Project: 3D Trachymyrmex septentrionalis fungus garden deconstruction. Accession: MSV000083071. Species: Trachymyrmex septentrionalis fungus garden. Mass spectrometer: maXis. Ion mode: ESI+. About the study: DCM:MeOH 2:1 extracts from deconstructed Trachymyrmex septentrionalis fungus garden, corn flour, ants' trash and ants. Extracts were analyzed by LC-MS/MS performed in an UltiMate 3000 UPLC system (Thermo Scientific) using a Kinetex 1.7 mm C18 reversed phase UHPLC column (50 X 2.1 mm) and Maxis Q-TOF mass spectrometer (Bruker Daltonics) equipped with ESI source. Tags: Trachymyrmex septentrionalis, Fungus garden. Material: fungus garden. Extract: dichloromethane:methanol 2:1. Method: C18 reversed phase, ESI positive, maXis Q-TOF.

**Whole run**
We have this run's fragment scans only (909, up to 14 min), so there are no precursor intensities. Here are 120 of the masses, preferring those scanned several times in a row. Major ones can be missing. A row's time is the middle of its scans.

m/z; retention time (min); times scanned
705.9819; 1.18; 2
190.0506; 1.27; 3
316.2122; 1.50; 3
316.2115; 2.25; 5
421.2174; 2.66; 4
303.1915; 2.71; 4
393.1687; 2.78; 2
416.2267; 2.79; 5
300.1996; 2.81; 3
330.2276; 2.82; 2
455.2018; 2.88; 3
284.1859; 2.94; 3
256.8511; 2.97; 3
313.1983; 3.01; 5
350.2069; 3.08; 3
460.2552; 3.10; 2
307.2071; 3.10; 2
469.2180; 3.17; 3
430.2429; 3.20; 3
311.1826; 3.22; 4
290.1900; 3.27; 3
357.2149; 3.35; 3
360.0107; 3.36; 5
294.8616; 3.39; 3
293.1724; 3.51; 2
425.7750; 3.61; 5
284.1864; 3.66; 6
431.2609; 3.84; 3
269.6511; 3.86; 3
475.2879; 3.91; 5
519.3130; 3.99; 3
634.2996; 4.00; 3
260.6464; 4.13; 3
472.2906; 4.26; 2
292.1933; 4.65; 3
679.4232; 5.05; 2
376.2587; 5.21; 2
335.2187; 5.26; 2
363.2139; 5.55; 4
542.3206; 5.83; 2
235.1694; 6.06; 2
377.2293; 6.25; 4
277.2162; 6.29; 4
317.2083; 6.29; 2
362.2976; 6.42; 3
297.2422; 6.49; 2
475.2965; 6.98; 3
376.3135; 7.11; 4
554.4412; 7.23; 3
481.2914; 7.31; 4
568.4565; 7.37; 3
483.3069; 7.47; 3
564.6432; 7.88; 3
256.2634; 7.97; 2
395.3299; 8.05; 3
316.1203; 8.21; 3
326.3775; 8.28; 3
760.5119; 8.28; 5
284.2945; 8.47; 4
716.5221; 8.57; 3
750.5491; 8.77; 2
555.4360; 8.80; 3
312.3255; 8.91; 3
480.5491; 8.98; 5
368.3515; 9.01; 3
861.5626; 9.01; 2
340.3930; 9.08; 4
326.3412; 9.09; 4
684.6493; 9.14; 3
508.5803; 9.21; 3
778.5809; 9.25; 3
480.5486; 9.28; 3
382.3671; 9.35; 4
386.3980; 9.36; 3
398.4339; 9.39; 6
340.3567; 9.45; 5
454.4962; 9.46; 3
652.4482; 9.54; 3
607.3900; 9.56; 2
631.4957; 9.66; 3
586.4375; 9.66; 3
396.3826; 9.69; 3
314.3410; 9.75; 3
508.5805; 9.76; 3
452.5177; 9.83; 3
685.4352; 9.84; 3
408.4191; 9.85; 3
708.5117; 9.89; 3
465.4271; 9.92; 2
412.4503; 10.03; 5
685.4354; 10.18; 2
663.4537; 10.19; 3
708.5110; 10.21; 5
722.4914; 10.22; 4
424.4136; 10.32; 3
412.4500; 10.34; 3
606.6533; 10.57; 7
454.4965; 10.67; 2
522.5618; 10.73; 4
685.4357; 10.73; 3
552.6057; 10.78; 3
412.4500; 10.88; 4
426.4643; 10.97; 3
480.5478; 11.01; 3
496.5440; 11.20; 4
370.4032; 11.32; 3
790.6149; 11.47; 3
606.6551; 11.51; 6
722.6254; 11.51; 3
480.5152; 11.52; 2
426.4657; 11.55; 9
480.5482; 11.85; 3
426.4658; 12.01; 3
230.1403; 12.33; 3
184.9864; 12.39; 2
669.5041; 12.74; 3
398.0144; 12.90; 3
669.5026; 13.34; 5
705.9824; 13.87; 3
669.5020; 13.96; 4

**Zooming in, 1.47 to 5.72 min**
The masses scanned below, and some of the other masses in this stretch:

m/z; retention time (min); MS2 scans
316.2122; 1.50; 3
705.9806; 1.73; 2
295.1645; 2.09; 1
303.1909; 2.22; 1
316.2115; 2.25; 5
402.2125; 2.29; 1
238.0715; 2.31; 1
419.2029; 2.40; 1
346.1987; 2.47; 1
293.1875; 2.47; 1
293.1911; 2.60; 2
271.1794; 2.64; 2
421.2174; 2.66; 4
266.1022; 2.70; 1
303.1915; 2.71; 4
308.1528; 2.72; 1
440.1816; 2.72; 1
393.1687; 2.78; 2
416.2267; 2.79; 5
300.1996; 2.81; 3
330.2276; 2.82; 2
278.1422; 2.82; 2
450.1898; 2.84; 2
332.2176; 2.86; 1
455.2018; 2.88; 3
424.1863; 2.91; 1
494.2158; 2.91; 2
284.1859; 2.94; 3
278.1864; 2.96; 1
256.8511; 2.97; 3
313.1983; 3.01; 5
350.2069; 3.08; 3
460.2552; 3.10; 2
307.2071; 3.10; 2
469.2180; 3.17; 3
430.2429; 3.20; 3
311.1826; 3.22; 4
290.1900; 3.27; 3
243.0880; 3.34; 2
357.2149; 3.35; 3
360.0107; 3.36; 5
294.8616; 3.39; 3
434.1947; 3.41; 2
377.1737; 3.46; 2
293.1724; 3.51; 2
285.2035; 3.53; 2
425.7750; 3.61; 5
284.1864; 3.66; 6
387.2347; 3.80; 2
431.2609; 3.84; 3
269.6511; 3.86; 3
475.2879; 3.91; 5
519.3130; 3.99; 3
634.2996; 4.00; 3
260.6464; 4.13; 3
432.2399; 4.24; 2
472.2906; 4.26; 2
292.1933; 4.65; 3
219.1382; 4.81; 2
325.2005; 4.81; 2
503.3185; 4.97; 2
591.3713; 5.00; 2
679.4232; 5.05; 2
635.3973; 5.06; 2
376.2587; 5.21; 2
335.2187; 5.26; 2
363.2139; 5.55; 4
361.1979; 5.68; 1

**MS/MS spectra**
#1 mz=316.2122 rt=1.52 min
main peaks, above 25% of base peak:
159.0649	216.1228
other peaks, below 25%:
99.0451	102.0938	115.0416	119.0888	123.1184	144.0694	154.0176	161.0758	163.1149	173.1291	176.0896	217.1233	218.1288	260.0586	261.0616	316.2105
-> Likely formula C16H29NO5 ([M+H]+, ion C16H30NO5+). This scan alone may not settle the call.
Peaks:
  99.0451 C5H7O2+
  115.0416 C8H5N+•
  159.0649 C7H11O4+
  216.1228 C10H18NO4+
  316.2105 C16H30NO5+ (precursor)
Chance of each structure for C16H29NO5 [M+H]+:
  COC(=O)CCC(=O)OCCN1C(C)(C)CC(O)CC1(C)C: 0.15
  C=C(CC(=O)OC)OOCCN1C(C)(C)CC(O)CC1(C)C: 0.07
  not listed: 0.78

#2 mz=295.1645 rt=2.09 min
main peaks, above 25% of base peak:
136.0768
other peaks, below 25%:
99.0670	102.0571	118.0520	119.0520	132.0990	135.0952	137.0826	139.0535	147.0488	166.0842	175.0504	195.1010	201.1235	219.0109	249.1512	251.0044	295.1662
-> Tentatively H-Tyr-Ile-OH, CCC(C)C(NC(=O)C(N)Cc1ccc(O)cc1)C(=O)O or a related isomer (C15H22N2O4, [M+H]+).
Peaks:
  136.0768 C8H10NO+
  195.1010 C11H15O3+
  201.1235 C9H17N2O3+ loss of C6H6O
  295.1662 C15H23N2O4+ (precursor)

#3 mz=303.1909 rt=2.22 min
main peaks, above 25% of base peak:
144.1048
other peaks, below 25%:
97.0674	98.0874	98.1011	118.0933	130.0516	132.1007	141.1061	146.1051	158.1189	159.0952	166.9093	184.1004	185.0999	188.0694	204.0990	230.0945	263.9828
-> The ion is C14H27N2O5+. This scan alone may not settle the call. Much of the strong signal is not assigned to this ion.

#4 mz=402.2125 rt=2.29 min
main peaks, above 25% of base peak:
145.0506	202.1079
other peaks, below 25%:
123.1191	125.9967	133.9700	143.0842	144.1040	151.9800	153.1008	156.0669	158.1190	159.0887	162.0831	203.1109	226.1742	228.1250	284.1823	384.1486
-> Likely formula C20H27N5O4 ([M+H]+, ion C20H28N5O4+). This scan alone may not settle the call.
Peaks:
  156.0669 C7H10NO3+
  158.1190 C8H16NO2+
  159.0887 C5H11N4O2+
  202.1079 C9H16NO4+

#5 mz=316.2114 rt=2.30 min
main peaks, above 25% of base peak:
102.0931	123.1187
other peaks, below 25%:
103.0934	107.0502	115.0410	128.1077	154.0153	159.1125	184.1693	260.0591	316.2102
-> The ion is C16H30NO5+. This scan alone may not settle the call. Much of the strong signal is not assigned to this ion.

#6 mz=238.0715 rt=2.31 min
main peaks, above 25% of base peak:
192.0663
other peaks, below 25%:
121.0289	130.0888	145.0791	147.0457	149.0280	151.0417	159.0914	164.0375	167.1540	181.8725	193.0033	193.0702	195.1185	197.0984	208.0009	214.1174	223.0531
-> Likely formula C11H11NO5 ([M+H]+, ion C11H12NO5+). This scan alone may not settle the call.
Peaks:
  121.0289 C7H5O2+
  147.0457 C9H7O2+ loss of C2H5NO3
  192.0663 C10H10NO3+ loss of CH2O2

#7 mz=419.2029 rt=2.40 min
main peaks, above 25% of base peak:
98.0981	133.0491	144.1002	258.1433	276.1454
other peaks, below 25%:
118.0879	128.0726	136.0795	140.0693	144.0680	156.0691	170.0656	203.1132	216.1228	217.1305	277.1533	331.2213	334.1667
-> Mass differences fit C8H13NO5 to 216.1228.

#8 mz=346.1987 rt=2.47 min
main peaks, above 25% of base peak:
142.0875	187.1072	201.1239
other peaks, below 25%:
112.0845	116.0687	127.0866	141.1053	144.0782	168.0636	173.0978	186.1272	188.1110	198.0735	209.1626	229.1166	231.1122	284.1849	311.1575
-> Ion formula probably C15H28N3O6+. This scan alone may not settle the call.
Peaks:
  127.0866 C6H11N2O+
  142.0875 C7H12NO2+
  144.0782 C5H10N3O2+
  173.0978 C12H13O+
  186.1272 C13H16N+
  187.1072 C8H15N2O3+
  198.0735 C4H12N3O6+
  201.1239 C9H17N2O3+
  231.1122 C13H15N2O2+
Chance of each structure for C15H27N3O6 [M+H]+:
  Asp-Val-Leu, CC(C)CC(NC(=O)C(NC(=O)C(N)CC(=O)O)C(C)C)C(=O)O: 0.10
  Asp-Val-Ile, CCC(C)C(NC(=O)C(NC(=O)C(N)CC(=O)O)C(C)C)C(=O)O: 0.08
  not listed: 0.82

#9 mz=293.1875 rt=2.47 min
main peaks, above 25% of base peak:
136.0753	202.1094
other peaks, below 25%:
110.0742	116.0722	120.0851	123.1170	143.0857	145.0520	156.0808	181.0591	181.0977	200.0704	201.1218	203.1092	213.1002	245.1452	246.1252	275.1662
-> Ion formula probably C16H25N2O3+. This scan alone may not settle the call.
Peaks:
  123.1170 C9H15+
  136.0753 C8H10NO+
  143.0857 C11H11+
  145.0520 C9H7NO+•
  156.0808 C11H10N+
  181.0977 C9H13N2O2+
  202.1094 C12H14N2O+•
  246.1252 C15H18O3+•

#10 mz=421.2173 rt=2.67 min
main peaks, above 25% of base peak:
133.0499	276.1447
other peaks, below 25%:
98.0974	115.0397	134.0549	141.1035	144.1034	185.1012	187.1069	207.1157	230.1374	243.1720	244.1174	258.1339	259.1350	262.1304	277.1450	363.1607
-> By mass alone: 144.1034 C7H14NO2+, 98.0974 C6H12N+.

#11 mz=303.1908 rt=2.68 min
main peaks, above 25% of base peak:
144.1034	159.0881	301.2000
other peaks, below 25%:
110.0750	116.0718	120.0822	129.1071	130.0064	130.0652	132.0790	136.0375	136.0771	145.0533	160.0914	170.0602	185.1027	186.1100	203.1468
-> Likely formula C14H26N2O5 ([M+H]+, ion C14H27N2O5+). This scan alone may not settle the call.
Peaks:
  116.0718 C5H10NO2+
  120.0822 C8H10N+
  130.0652 C9H8N+
  136.0771 C8H10NO+
  144.1034 C7H14NO2+

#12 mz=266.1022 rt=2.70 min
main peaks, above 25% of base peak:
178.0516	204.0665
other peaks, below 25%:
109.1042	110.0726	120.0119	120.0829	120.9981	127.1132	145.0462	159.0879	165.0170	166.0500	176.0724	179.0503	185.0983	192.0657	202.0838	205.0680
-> Likely formula C13H15NO5 ([M+H]+, ion C13H16NO5+).
Peaks:
  166.0500 C8H8NO3+
  176.0724 C10H10NO2+ loss of C3H6O3
  178.0516 C9H8NO3+ loss of C4H8O2
  192.0657 C10H10NO3+ loss of C3H6O2
  204.0665 C11H10NO3+ loss of C2H6O2
Chance of each structure for C13H15NO5 [M+H]+:
  COC(Cn1ccc2oc(=O)cc(C)c2c1=O)OC: 0.13
  CN1c2ccc(C(=O)O)cc2OCC1CCC(=O)O: 0.03
  not listed: 0.84

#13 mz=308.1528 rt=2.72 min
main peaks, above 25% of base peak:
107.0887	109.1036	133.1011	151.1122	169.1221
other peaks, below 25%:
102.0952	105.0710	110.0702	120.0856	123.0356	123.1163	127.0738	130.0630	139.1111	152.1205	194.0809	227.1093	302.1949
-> Likely formula C13H25NO5S ([M+H]+, ion C13H26NO5S+). Class: Carboxylic acids and derivatives. This scan alone may not settle the call.
Peaks:
  105.0710 C8H9+
  120.0856 C5H14NS+
  123.1163 C9H15+
  133.1011 C10H13+
  151.1122 C10H15O+
  169.1221 C10H17O2+
  194.0809 C10H12NO3+

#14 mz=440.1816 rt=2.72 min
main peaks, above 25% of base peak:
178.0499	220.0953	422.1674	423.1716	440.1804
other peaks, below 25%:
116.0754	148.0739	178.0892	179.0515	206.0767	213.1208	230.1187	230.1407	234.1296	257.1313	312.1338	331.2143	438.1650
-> The ion is C23H26N3O6+. This scan alone may not settle the call.

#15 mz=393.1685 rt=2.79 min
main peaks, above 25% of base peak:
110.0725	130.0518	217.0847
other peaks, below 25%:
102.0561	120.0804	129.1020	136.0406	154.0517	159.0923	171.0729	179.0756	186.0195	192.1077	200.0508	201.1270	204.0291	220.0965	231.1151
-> Ion formula probably C16H29N2O7S+. This scan alone may not settle the call.

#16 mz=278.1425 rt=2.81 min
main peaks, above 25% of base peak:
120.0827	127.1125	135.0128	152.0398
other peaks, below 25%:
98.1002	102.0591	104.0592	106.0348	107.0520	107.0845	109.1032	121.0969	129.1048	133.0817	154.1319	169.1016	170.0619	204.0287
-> The ion is C12H24NO4S+. This scan alone may not settle the call. Much of the strong signal is not assigned to this ion.

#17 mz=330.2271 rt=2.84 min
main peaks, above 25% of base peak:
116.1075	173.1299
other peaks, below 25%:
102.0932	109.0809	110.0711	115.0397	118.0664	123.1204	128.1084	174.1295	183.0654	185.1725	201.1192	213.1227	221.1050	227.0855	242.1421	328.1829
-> The ion is C17H32NO5+. This scan alone may not settle the call. Much of the strong signal is not assigned to this ion.

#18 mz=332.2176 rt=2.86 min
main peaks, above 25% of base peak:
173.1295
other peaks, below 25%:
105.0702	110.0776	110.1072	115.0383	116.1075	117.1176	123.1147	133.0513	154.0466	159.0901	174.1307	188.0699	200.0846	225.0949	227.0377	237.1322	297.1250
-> Ion formula probably C15H30N3O5+.
Peaks:
  105.0702 C8H9+
  116.1075 C6H14NO+
  173.1295 C8H17N2O2+
Chance of each structure for C15H29N3O5 [M+H]+:
  Ser-Ile-Ile, CCC(C)C(NC(=O)C(NC(=O)C(N)CO)C(C)CC)C(=O)O: 0.15
  Ser-Leu-Leu, CC(C)CC(NC(=O)C(CC(C)C)NC(=O)C(N)CO)C(=O)O: 0.12
  Thr-Val-Leu, CC(C)CC(NC(=O)C(NC(=O)C(N)C(C)O)C(C)C)C(=O)O: 0.12
  Ser-Leu-Ile, CCC(C)C(NC(=O)C(CC(C)C)NC(=O)C(N)CO)C(=O)O: 0.06
  Thr-Val-Ile, CCC(C)C(NC(=O)C(NC(=O)C(N)C(C)O)C(C)C)C(=O)O: 0.04
  not listed: 0.51

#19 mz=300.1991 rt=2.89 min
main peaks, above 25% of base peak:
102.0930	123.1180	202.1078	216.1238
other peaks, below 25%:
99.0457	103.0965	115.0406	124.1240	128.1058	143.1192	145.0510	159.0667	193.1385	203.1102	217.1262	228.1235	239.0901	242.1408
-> Likely magnesium adduct ion: MgC12H31NO4Na+.

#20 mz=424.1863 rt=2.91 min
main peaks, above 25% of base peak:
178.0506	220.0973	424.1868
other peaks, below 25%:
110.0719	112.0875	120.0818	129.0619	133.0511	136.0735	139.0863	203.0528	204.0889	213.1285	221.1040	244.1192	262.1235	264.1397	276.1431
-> Likely formula C23H25N3O5 ([M+H]+, ion C23H26N3O5+). This scan alone may not settle the call.
Peaks:
  110.0719 C5H8N3+
  112.0875 C5H10N3+
  120.0818 C8H10N+
  133.0511 C5H9O4+
  139.0863 C7H11N2O+
  178.0506 C9H8NO3+
  204.0889 C11H12N2O2+•
  213.1285 C15H17O+
  220.0973 C12H14NO3+
  221.1040 C12H15NO3+•
  244.1192 C11H18NO5+
  262.1235 C18H16NO+
  264.1397 C18H18NO+
  424.1868 C23H26N3O5+ (precursor)

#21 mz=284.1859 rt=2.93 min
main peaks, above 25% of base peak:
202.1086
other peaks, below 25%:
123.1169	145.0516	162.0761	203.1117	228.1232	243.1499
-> Ion formula probably C15H26NO4+. This scan alone may not settle the call.
Peaks:
  123.1169 C9H15+
  162.0761 C6H12NO4+
  202.1086 C9H16NO4+ loss of C6H10
  228.1232 C11H18NO4+ loss of C4H8

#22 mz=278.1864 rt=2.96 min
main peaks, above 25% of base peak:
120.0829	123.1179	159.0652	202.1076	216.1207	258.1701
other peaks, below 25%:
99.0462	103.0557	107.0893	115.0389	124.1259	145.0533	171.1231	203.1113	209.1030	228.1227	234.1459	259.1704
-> By mass alone: 123.1179 C9H15+.

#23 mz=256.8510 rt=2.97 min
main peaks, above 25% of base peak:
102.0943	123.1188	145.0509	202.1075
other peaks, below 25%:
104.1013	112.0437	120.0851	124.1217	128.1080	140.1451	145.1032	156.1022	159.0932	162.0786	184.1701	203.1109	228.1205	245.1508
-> No annotation.

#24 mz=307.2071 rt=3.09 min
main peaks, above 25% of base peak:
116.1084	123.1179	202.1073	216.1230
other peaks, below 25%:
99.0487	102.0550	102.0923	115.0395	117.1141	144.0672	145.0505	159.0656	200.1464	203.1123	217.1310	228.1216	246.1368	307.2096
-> By mass alone: 123.1179 C9H15+, 116.1084 C6H14NO+.

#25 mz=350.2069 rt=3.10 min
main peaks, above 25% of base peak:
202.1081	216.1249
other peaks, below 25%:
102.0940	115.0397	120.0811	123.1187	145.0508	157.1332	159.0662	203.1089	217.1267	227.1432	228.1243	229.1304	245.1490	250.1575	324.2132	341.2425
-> Tentative formulas, best first: C18H28N3O4+ 0.23. By mass alone: 115.0397 C5H7O3+.

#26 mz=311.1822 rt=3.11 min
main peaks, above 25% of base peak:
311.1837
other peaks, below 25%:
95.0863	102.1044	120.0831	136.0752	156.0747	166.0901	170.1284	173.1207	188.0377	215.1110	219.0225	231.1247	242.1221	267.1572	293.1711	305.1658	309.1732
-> By mass alone: 95.0863 C7H11+.

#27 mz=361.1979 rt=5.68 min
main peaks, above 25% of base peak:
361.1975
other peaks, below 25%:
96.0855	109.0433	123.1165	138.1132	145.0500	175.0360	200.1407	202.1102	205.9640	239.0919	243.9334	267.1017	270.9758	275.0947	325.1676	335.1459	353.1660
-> Ion formula probably C19H30NaO5+. Another ion of the same compound would help confirm this.

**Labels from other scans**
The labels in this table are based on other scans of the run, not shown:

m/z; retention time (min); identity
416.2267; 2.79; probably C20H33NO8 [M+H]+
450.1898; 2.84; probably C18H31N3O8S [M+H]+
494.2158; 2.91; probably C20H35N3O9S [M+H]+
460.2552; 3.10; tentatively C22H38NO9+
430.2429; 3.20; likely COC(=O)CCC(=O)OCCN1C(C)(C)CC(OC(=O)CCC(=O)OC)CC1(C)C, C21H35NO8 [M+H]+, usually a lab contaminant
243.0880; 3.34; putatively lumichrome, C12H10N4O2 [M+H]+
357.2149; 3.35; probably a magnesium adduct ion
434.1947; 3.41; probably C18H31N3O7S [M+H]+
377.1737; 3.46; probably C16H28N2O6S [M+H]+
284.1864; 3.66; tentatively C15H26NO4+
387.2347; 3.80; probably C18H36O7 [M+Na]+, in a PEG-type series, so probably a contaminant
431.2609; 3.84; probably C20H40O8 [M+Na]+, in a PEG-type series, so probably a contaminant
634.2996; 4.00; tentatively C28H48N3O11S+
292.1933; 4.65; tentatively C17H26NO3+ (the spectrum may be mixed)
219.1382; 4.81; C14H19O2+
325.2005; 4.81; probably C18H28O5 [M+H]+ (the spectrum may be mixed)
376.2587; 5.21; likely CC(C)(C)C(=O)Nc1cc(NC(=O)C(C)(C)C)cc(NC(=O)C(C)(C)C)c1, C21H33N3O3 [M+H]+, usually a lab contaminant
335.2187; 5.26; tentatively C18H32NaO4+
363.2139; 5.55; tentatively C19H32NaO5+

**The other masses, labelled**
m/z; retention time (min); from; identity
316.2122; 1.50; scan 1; probably C16H29NO5 [M+H]+
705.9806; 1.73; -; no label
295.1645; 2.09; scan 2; tentatively H-Tyr-Ile-OH or an isomer, C15H22N2O4 [M+H]+
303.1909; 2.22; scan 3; probably C14H27N2O5+ (the spectrum may be mixed)
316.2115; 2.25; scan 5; probably C16H30NO5+ (the spectrum may be mixed)
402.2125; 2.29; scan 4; probably C20H27N5O4 [M+H]+
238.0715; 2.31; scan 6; probably C11H11NO5 [M+H]+
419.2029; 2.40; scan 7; no label
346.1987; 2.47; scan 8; tentatively C15H28N3O6+
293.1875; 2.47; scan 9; tentatively C16H25N2O3+
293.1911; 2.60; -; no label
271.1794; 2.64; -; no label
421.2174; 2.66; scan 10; no label
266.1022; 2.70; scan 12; probably C13H15NO5 [M+H]+
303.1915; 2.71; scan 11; probably C14H26N2O5 [M+H]+
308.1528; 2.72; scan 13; probably C13H25NO5S [M+H]+
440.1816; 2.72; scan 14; probably C23H26N3O6+
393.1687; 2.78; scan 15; tentatively C16H29N2O7S+
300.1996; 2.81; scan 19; probably a magnesium adduct ion
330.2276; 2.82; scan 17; probably C17H32NO5+ (the spectrum may be mixed)
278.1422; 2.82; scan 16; probably C12H24NO4S+ (the spectrum may be mixed)
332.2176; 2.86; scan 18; tentatively C15H30N3O5+
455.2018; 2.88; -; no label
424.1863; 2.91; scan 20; probably C23H25N3O5 [M+H]+
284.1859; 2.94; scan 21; tentatively C15H26NO4+
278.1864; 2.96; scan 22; no label
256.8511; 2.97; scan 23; no label
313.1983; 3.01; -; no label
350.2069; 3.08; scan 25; no label
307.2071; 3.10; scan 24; no label
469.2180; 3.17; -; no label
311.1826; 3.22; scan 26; no label
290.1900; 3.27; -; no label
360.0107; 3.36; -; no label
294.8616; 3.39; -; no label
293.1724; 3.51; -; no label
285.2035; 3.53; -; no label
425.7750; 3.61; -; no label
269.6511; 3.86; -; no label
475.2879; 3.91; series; probably an ethoxylated polymer, in a series with steps of C2H4O
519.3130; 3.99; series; probably an ethoxylated polymer, in a series with steps of C2H4O
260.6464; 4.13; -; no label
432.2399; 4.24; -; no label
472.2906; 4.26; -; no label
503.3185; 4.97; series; probably an ethoxylated polymer, in a series with steps of C2H4O
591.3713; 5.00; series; probably an ethoxylated polymer, in a series with steps of C2H4O
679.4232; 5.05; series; probably an ethoxylated polymer, in a series with steps of C2H4O
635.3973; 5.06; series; probably an ethoxylated polymer, in a series with steps of C2H4O
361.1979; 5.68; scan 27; tentatively C19H30NaO5+